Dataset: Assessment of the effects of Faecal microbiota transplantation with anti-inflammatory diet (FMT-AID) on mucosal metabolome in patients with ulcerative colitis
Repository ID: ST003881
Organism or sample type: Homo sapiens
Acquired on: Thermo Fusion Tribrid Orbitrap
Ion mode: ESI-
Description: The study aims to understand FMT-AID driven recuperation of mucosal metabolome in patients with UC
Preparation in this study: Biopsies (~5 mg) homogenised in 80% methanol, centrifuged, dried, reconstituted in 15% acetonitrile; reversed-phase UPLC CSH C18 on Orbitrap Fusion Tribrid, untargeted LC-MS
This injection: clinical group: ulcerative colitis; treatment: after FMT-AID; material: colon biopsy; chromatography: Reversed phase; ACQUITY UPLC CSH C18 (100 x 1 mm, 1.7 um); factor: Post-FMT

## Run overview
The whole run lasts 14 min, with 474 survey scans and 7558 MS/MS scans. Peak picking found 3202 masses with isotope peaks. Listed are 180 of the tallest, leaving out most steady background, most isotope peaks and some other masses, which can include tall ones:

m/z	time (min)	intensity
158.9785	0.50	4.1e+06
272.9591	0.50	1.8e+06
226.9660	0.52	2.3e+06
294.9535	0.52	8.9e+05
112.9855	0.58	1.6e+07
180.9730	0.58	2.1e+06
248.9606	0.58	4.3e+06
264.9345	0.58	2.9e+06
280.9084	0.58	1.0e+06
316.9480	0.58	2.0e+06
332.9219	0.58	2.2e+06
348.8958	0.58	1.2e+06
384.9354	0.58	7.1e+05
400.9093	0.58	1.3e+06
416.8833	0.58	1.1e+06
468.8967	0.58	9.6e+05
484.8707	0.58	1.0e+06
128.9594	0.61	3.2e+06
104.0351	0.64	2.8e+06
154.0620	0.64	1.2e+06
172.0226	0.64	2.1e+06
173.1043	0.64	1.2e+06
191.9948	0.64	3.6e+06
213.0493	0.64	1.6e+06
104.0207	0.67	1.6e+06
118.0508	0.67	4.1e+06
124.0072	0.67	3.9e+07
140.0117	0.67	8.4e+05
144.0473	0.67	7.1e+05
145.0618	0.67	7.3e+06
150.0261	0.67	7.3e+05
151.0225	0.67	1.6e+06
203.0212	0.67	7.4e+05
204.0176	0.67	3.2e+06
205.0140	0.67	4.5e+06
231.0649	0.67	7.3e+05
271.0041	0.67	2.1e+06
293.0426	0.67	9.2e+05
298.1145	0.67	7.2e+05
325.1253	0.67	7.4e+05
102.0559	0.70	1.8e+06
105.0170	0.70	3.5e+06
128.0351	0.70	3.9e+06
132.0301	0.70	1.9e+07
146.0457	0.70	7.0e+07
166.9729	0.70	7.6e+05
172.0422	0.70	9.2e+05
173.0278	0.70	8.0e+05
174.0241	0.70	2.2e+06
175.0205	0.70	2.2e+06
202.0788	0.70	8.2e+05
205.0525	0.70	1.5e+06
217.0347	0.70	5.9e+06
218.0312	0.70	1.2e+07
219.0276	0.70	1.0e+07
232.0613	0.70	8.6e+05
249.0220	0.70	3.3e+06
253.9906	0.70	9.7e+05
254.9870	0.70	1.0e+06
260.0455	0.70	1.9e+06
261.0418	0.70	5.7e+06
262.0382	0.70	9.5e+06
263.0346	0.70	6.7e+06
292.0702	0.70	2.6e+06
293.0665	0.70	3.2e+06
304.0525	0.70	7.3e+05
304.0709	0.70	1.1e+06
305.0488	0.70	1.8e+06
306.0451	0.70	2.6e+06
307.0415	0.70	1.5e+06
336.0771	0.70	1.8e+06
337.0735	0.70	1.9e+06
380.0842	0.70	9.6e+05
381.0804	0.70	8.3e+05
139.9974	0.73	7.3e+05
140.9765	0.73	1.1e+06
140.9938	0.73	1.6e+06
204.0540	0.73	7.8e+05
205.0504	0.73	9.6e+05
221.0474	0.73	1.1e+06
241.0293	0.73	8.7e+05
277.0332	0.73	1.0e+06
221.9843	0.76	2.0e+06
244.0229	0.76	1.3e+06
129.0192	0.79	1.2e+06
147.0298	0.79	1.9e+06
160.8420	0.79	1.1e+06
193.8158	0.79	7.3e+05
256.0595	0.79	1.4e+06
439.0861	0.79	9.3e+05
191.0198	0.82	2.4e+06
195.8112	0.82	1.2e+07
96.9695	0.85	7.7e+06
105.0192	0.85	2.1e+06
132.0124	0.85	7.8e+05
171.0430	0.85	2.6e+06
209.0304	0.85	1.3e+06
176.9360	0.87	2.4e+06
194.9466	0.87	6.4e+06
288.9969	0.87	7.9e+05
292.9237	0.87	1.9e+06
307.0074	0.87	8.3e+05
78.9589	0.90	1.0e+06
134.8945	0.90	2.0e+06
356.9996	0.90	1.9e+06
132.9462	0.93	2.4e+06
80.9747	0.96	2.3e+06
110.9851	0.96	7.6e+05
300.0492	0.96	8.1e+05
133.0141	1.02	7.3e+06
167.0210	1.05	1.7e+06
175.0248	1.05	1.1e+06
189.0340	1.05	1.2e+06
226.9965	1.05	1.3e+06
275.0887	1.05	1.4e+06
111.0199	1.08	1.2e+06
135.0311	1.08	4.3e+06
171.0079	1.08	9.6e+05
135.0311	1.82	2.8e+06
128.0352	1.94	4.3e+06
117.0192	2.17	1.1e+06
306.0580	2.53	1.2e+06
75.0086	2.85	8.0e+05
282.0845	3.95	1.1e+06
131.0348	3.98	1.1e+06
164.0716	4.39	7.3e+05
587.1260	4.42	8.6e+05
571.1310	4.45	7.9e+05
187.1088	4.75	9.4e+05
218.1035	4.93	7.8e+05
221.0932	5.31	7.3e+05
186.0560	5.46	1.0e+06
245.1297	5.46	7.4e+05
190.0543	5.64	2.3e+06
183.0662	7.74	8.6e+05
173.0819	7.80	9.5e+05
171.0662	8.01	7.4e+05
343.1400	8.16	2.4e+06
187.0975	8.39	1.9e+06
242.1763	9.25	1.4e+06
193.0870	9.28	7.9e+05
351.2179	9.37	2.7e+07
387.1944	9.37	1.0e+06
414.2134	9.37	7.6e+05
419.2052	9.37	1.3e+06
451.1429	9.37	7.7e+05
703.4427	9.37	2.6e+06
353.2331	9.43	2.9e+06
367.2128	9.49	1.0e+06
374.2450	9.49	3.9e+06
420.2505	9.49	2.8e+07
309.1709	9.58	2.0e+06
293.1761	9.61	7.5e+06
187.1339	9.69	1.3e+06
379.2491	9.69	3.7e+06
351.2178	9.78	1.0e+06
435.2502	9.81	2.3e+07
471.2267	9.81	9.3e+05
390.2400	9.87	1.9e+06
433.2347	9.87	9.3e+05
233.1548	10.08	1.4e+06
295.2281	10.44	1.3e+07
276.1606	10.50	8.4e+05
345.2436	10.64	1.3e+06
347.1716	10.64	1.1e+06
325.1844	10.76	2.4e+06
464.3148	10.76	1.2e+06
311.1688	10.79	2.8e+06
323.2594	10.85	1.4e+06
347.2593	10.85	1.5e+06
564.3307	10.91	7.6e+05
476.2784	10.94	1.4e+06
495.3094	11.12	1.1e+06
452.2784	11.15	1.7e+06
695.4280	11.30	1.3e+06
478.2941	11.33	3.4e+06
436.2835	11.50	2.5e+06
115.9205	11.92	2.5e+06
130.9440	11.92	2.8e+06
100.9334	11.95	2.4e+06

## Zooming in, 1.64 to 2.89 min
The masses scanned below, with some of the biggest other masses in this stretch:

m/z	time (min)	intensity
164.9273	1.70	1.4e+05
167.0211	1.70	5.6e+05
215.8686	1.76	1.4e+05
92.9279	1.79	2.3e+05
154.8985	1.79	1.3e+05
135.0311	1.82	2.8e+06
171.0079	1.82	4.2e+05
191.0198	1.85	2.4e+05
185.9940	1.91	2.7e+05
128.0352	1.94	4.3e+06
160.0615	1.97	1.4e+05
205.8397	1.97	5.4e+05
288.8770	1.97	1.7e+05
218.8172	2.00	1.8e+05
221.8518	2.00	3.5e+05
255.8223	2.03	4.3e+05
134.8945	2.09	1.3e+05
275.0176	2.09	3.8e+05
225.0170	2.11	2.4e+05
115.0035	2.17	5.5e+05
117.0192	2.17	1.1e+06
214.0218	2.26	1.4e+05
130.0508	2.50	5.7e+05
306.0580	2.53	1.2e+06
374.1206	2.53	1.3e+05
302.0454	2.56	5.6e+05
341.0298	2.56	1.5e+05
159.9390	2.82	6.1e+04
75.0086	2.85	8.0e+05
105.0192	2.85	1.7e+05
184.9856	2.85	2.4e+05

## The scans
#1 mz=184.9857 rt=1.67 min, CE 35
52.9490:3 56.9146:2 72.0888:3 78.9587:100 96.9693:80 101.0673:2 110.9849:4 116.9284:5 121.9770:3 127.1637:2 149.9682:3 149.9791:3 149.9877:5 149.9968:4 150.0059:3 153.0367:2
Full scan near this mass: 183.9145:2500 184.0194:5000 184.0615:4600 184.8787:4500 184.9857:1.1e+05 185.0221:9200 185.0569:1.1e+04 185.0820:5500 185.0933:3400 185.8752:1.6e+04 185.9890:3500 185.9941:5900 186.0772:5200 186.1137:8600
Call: Ion C3H6O7P-, likely [M-H]- of C3H7O7P; structure open. Estimated probability 0.96.
Assigned peaks:
110.9849: CH4O4P-
96.9693: H2O4P-
78.9587: O3P-
Chance of each structure for C3H7O7P [M-H]-:
2-phosphoglyceric acid, O=C(O)C(CO)OP(=O)(O)O: 0.33
3-phosphoglyceric acid, O=C(O)C(O)COP(=O)(O)O: 0.30
phosphono 2,3-dihydroxypropanoate, O=C(OP(=O)(O)O)C(O)CO: 0.04
other: 0.33

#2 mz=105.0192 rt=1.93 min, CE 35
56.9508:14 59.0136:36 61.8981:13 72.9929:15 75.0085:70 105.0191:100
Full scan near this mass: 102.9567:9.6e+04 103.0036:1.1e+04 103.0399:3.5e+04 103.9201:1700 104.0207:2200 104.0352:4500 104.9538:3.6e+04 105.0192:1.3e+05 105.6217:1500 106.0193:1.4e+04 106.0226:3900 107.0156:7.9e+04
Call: Composition C3H5O4-; not identified further. Estimated probability 1.00.
Assigned peaks:
105.0191: C3H5O4- (precursor)
75.0085: C2H3O3-
72.9929: C2HO3-
59.0136: C2H3O2-

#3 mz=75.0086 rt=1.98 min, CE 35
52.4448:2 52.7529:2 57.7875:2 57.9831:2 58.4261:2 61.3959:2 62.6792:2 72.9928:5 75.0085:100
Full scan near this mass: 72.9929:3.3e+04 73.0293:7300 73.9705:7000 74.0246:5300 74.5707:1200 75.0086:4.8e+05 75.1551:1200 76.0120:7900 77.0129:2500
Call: Composition C2H3O3-; not identified further. This scan alone may not settle the call.

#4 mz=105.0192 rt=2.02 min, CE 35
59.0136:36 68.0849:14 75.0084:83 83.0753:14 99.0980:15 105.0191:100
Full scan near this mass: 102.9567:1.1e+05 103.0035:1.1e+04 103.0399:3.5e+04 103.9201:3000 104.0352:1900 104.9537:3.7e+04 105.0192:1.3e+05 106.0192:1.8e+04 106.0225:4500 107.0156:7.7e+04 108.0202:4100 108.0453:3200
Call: Composition C3H5O4-; not identified further. Estimated probability 0.92.
Assigned peaks:
105.0191: C3H5O4- (precursor)
75.0084: C2H3O3-
59.0136: C2H3O2-

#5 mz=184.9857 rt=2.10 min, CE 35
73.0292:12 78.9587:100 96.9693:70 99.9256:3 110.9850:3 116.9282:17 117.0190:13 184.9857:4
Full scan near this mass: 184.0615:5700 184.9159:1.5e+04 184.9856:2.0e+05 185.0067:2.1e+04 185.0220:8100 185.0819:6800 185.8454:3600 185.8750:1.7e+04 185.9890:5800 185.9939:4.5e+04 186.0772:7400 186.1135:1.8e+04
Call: Ion C3H6O7P-, likely [M-H]- of C3H7O7P; structure open. Estimated probability 0.98.
Assigned peaks:
184.9857: C3H6O7P- (precursor)
96.9693: H2O4P-
78.9587: O3P-
73.0292: C3H5O2-
Chance of each structure for C3H7O7P [M-H]-:
2-phosphoglyceric acid, O=C(O)C(CO)OP(=O)(O)O: 0.34
3-phosphoglyceric acid, O=C(O)C(O)COP(=O)(O)O: 0.30
phosphono 2,3-dihydroxypropanoate, O=C(OP(=O)(O)O)C(O)CO: 0.04
other: 0.32

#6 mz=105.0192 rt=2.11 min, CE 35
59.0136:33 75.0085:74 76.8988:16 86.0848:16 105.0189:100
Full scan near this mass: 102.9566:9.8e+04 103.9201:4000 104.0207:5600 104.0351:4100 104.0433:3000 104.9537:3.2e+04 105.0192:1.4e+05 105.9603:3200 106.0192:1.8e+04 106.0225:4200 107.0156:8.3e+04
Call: Composition C3H5O4-; not identified further. Estimated probability 0.99.
Assigned peaks:
105.0189: C3H5O4- (precursor)
75.0085: C2H3O3-
59.0136: C2H3O2-

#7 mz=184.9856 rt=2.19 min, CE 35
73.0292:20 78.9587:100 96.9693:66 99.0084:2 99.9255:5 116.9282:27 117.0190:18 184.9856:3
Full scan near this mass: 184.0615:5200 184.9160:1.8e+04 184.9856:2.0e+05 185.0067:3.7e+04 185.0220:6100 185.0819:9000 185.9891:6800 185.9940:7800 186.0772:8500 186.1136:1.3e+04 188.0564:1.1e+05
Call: Ion C3H6O7P-, likely [M-H]- of C3H7O7P; structure open. Estimated probability 0.98.
Assigned peaks:
184.9856: C3H6O7P- (precursor)
96.9693: H2O4P-
78.9587: O3P-
73.0292: C3H5O2-
Chance of each structure for C3H7O7P [M-H]-:
2-phosphoglyceric acid, O=C(O)C(CO)OP(=O)(O)O: 0.34
3-phosphoglyceric acid, O=C(O)C(O)COP(=O)(O)O: 0.30
phosphono 2,3-dihydroxypropanoate, O=C(OP(=O)(O)O)C(O)CO: 0.04
other: 0.32

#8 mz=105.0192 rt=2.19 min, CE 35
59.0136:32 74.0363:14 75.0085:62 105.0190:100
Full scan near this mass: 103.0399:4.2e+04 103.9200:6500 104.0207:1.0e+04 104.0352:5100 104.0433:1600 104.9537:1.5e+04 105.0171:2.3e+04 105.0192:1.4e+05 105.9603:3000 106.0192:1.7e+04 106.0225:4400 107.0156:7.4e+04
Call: Composition C3H5O4-; not identified further. Estimated probability 0.92.
Assigned peaks:
105.0190: C3H5O4- (precursor)
75.0085: C2H3O3-
59.0136: C2H3O2-

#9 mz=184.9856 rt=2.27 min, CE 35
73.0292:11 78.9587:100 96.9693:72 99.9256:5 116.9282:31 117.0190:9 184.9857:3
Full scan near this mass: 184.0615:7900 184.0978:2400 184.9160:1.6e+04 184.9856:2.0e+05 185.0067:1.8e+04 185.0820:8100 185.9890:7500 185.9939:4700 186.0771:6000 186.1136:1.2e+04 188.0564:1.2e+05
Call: Ion C3H6O7P-, likely [M-H]- of C3H7O7P; structure open. Estimated probability 0.99.
Assigned peaks:
184.9857: C3H6O7P- (precursor)
96.9693: H2O4P-
78.9587: O3P-
73.0292: C3H5O2-
Chance of each structure for C3H7O7P [M-H]-:
2-phosphoglyceric acid, O=C(O)C(CO)OP(=O)(O)O: 0.34
3-phosphoglyceric acid, O=C(O)C(O)COP(=O)(O)O: 0.30
phosphono 2,3-dihydroxypropanoate, O=C(OP(=O)(O)O)C(O)CO: 0.04
other: 0.32

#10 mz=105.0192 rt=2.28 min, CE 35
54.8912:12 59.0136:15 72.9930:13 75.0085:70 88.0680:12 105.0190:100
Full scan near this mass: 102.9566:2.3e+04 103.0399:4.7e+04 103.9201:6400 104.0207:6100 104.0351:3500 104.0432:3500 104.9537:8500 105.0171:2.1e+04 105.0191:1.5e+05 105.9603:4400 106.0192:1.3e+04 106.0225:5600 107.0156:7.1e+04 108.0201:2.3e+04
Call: Composition C3H5O4-; not identified further. Estimated probability 1.00.
Assigned peaks:
105.0190: C3H5O4- (precursor)
75.0085: C2H3O3-
72.9930: C2HO3-
59.0136: C2H3O2-

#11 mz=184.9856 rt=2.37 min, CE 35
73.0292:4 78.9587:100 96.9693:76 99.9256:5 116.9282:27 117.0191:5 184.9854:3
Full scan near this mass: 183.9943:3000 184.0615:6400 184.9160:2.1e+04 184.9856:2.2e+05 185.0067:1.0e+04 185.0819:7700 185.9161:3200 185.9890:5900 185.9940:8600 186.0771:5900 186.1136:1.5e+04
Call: Ion C3H6O7P-, likely [M-H]- of C3H7O7P; structure open. Estimated probability 0.99.
Assigned peaks:
184.9854: C3H6O7P- (precursor)
96.9693: H2O4P-
78.9587: O3P-
73.0292: C3H5O2-
Chance of each structure for C3H7O7P [M-H]-:
2-phosphoglyceric acid, O=C(O)C(CO)OP(=O)(O)O: 0.34
3-phosphoglyceric acid, O=C(O)C(O)COP(=O)(O)O: 0.30
phosphono 2,3-dihydroxypropanoate, O=C(OP(=O)(O)O)C(O)CO: 0.04
other: 0.32

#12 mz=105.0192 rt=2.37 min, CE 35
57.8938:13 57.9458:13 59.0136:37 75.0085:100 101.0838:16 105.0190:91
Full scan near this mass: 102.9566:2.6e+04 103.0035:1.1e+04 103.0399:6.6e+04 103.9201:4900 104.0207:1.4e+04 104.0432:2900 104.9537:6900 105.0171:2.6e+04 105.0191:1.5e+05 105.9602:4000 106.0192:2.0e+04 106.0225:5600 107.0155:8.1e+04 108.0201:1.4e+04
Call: Composition C3H5O4-; not identified further. Estimated probability 0.92.
Assigned peaks:
105.0190: C3H5O4- (precursor)
75.0085: C2H3O3-
59.0136: C2H3O2-

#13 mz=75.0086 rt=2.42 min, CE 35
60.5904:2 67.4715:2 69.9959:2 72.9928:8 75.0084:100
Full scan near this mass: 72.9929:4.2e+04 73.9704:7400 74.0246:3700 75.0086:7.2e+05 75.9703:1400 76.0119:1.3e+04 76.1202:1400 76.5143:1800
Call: Composition C2H3O3-; not identified further. This scan alone may not settle the call.

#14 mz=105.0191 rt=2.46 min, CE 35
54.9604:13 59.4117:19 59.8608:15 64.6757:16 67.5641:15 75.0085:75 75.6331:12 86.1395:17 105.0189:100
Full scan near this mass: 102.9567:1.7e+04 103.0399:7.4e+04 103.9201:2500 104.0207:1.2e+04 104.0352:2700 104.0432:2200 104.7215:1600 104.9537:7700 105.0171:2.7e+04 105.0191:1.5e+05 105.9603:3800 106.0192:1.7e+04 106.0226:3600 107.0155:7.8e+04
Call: Composition C3H5O4-; not identified further. This scan alone may not settle the call.

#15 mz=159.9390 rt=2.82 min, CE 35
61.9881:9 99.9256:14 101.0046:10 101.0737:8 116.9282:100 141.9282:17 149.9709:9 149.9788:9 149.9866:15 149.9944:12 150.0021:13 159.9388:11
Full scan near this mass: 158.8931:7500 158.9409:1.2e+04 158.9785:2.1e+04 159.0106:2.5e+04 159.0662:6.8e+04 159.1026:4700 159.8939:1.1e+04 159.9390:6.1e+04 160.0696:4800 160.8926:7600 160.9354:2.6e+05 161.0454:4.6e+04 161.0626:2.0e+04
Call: Reads as inorganic or metal-containing ion. Estimated probability 0.80.

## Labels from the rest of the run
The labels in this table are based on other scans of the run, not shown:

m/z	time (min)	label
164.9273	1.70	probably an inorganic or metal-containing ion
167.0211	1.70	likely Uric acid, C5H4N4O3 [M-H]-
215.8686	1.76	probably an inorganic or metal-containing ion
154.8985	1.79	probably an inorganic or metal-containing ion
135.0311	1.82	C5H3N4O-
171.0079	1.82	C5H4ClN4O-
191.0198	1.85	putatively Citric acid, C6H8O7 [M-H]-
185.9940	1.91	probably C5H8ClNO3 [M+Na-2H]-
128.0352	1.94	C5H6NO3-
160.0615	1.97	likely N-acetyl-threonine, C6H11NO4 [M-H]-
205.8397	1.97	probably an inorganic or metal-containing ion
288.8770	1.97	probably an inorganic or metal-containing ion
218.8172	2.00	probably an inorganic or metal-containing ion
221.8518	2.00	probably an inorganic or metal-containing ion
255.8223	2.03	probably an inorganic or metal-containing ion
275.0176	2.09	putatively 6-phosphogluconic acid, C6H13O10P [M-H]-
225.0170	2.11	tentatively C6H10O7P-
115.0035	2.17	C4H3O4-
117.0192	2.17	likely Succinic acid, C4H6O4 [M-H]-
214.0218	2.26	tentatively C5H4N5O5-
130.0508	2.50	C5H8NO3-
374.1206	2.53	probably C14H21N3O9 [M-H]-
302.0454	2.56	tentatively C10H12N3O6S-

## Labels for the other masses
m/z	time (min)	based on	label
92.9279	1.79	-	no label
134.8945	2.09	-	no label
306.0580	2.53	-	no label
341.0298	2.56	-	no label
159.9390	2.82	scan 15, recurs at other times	probably an inorganic or metal-containing ion (perhaps background, or a peak's tail)
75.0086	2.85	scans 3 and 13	probably C2H3O3-
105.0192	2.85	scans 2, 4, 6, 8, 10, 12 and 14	C3H5O4-
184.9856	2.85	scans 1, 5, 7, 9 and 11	probably C3H7O7P [M-H]-